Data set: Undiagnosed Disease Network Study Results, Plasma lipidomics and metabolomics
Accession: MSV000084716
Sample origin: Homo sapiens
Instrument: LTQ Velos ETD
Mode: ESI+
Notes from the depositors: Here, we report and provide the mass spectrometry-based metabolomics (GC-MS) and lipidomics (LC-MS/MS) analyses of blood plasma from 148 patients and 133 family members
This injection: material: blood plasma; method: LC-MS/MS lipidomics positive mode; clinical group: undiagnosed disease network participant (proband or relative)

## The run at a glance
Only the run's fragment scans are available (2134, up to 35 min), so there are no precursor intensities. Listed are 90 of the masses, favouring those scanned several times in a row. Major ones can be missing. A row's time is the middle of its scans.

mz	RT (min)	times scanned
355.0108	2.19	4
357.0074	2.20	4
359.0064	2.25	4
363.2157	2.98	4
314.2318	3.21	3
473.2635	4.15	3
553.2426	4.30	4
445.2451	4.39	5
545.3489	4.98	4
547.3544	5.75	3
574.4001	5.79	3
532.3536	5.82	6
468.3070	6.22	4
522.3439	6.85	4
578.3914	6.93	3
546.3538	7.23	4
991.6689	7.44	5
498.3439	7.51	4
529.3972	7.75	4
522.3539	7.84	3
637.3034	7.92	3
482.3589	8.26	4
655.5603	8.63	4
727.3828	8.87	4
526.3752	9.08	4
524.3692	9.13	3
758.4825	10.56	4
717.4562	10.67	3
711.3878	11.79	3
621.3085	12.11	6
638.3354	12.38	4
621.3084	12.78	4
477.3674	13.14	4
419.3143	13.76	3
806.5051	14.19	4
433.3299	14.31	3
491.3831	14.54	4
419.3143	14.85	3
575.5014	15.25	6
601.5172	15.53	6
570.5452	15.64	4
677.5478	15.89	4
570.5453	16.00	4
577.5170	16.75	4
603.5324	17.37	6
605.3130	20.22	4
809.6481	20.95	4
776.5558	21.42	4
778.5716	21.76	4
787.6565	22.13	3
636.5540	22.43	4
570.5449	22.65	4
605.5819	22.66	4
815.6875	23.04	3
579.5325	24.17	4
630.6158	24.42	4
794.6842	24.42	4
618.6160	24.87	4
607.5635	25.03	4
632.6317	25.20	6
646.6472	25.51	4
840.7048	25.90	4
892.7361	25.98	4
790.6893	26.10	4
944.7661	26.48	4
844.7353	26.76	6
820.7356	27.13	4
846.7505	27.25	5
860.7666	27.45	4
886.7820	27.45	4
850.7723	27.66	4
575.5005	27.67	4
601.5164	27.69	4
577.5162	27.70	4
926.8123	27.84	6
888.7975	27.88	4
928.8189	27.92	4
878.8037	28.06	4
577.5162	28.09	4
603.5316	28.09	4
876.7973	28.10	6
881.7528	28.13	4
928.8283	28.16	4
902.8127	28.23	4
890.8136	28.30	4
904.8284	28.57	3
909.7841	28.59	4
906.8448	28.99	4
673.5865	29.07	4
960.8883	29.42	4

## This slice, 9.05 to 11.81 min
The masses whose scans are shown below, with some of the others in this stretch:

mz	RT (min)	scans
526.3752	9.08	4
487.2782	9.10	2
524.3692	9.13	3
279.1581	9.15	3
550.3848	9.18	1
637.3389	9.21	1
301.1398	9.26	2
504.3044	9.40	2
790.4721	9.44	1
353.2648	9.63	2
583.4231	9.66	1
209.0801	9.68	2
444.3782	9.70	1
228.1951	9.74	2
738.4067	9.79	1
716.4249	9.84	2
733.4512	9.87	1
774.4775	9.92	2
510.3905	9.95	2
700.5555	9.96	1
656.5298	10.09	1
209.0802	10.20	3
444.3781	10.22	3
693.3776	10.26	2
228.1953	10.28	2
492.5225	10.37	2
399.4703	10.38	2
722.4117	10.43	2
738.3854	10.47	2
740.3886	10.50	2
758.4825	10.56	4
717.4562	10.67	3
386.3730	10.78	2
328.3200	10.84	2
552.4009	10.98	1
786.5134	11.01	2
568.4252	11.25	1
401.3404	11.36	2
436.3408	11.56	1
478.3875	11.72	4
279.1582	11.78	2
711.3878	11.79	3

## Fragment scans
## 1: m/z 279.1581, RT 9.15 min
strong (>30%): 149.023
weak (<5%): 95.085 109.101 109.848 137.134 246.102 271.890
Tentatively Dibutyl phthalate, CCCCOC(=O)c1ccccc1C(=O)OCCCC or a related isomer (C16H22O4, [M+H]+). Estimated probability 0.52. Class: Benzene and substituted derivatives.
Annotated peaks:
m/z 149.023 C8H5O3+ loss of C8H18O

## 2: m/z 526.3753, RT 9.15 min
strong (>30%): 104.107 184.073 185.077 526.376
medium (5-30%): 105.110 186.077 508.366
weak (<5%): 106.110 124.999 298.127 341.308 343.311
The ion is C26H55NO7P+. Estimated probability 0.96. Class: Glycerophospholipids. The selected precursor is its M+2 isotope peak.

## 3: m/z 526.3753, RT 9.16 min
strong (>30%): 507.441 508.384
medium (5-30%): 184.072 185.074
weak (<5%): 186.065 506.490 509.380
The ion is C26H55NO7P+. The selected precursor is its M+2 isotope peak.

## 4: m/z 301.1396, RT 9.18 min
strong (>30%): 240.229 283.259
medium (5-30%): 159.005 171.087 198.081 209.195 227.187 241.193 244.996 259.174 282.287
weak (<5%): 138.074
The ion is C16H22NaO4+. This ion alone may not settle the call.

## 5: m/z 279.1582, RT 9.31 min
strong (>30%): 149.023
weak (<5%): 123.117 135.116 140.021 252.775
Ion C16H23O4+, likely [M+H]+ of C16H22O4; structure open. Estimated probability 0.82. Class: Benzene and substituted derivatives.
Annotated peaks:
m/z 149.023 C8H5O3+ loss of C8H18O

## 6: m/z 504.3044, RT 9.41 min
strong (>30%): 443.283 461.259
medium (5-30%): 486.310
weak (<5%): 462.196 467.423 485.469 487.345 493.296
The ion is C23H48NNaO7P+. This scan alone may not settle the call.

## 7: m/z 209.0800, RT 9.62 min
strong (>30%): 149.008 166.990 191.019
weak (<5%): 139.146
Best ion formula, uncertain: C11H13O4+. Much of the strong signal is not assigned to this ion.

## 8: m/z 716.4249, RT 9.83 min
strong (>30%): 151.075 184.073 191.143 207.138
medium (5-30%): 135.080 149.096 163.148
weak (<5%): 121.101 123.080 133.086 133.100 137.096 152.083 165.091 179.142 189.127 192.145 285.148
Low-mass fragments fit 163.148 C12H19+, 149.096 C10H13O+, 135.080 C9H11O+. Candidate ion formulas, none certain: C40H63NO8P+, score 0.29. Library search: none.

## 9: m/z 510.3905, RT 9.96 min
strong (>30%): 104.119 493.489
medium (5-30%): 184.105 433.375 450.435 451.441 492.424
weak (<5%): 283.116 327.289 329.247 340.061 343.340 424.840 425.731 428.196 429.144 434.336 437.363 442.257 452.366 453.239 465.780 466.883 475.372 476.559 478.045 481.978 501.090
Best ion formula, uncertain: C26H57NO6P+. This scan alone may not settle the call. Much of the strong signal is not assigned to this ion.

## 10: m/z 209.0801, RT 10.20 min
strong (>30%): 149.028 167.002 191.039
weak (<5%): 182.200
Best ion formula, uncertain: C11H13O4+. This scan alone may not settle the call. Much of the strong signal is not assigned to this ion.

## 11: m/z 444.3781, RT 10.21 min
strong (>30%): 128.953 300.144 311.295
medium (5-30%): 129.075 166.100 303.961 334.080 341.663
Reads as siloxane background ion. This scan alone may not settle the call. Estimated probability 0.93.

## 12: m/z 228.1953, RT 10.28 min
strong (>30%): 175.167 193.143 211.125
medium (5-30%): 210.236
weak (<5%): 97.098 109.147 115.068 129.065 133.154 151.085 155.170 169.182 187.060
Best ion formula, uncertain: C13H26NO2+. This scan alone may not settle the call. Much of the strong signal is not assigned to this ion.

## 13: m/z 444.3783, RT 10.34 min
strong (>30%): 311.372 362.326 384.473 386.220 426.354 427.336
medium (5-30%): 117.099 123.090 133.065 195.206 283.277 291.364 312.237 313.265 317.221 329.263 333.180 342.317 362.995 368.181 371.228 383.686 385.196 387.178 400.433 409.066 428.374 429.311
Reads as siloxane background ion. This scan alone may not settle the call. Estimated probability 0.93.

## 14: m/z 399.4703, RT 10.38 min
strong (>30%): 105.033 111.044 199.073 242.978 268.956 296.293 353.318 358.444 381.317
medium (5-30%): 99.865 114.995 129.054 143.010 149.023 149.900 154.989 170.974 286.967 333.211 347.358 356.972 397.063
Low-mass fragments fit 129.054 C6H9O3+, 111.044 C6H7O2+. Formula: undetermined. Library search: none.

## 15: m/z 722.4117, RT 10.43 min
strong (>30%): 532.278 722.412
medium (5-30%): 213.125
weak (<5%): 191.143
[M+Na]+ of C42H57N3O6; best candidate, uncertain: Antioxidant TH-1790, Cc1cc(C(C)(C)C)c(O)c(C)c1Cn1c(=O)n(Cc2c(C)cc(C(C)(C)C)c(O)c2C)c(=O)n(Cc2c(C)cc(C(C)(C)C)c(O)c2C)c1=O. Estimated probability 0.57. Class: Benzene and substituted derivatives.
Possible structures for C42H57N3O6 [M+Na]+ (probability):
Antioxidant TH-1790, Cc1cc(C(C)(C)C)c(O)c(C)c1Cn1c(=O)n(Cc2c(C)cc(C(C)(C)C)c(O)c2C)c(=O)n(Cc2c(C)cc(C(C)(C)C)c(O)c2C)c1=O, p=0.57
CCc1cc(Cn2c(=O)n(Cc3cc(CC)c(O)c(C(C)(C)C)c3)c(=O)n(Cc3cc(CC)c(O)c(C(C)(C)C)c3)c2=O)cc(C(C)(C)C)c1O, p=0.04
CC(C)c1cc(Cn2c(=O)n(Cc3cc(C(C)C)c(O)c(C(C)C)c3)c(=O)n(Cc3cc(C(C)C)c(O)c(C(C)C)c3)c2=O)cc(C(C)C)c1O, p=0.04
not listed, p=0.35
Annotated peaks:
m/z 191.143 C13H19O+
m/z 213.125 C13H18NaO+
m/z 722.412 C42H57N3NaO6+ precursor

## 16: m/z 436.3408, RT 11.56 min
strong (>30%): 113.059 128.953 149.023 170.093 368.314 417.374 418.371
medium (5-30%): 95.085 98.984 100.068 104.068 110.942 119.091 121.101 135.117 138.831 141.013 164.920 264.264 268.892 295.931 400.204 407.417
The ion is C26H46NO4+.

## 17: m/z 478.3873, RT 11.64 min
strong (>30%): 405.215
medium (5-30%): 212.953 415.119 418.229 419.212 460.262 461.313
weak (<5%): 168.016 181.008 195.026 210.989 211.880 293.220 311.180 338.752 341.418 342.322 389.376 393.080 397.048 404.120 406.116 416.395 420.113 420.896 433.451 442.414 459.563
Best ion formula, uncertain: C29H52NO4+. Much of the strong signal is not assigned to this ion.

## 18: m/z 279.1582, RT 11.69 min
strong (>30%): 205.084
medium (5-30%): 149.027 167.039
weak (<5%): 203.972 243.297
Ion C16H23O4+, likely [M+H]+ of C16H22O4; structure open.

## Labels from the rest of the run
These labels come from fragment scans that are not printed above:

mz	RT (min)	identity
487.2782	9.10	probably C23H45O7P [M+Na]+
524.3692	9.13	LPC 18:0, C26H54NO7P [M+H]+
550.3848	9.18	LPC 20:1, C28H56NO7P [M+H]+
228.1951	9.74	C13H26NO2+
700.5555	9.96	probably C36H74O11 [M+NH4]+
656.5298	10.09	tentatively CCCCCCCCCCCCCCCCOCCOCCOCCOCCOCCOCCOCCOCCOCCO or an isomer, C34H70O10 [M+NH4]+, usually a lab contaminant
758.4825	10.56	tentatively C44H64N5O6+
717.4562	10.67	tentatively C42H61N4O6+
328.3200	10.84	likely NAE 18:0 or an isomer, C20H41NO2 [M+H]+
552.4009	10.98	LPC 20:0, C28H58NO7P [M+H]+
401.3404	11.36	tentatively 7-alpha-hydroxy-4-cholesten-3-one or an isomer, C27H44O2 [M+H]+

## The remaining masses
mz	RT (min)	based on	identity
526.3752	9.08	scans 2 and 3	perhaps an isotope peak of C26H55NO7P+
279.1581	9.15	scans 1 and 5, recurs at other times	tentatively Dibutyl phthalate or an isomer, C16H22O4 [M+H]+, usually a lab contaminant (perhaps background, or a peak's tail)
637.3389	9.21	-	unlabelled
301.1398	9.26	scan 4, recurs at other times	probably C16H22NaO4+ (perhaps background, or a peak's tail)
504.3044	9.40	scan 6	probably C23H48NNaO7P+
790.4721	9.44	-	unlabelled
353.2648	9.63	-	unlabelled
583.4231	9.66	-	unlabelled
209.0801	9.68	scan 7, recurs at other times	tentatively C11H13O4+ (the spectrum may be mixed) (perhaps background, or a peak's tail)
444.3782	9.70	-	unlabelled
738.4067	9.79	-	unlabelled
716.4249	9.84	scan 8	unlabelled
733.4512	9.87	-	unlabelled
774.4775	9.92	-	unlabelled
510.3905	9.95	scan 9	tentatively C26H57NO6P+ (the spectrum may be mixed)
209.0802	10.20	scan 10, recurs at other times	tentatively C11H13O4+ (the spectrum may be mixed) (perhaps background, or a peak's tail)
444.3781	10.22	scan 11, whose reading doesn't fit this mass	unlabelled
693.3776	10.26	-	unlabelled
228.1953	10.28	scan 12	tentatively C13H26NO2+ (the spectrum may be mixed)
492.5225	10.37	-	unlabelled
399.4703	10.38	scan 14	unlabelled
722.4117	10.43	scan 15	tentatively Antioxidant TH-1790, C42H57N3O6 [M+Na]+, usually a lab contaminant
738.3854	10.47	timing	probably [M+K]+ of the molecule that gives 722.4117 (tentatively Antioxidant TH-1790), usually a lab contaminant
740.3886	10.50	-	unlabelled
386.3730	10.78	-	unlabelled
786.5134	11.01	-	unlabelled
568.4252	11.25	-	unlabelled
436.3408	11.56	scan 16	probably C26H46NO4+
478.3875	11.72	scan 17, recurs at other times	tentatively C29H52NO4+ (the spectrum may be mixed) (perhaps background, or a peak's tail)
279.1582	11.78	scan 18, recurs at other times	probably C16H22O4 [M+H]+ (perhaps background, or a peak's tail)
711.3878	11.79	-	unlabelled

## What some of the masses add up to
- At 10.43 min, 2 masses probably come from one molecule, tentatively Antioxidant TH-1790 (C42H57N3O6), usually a lab contaminant: 722.4117 [M+Na]+ and 738.3854 [M+K]+.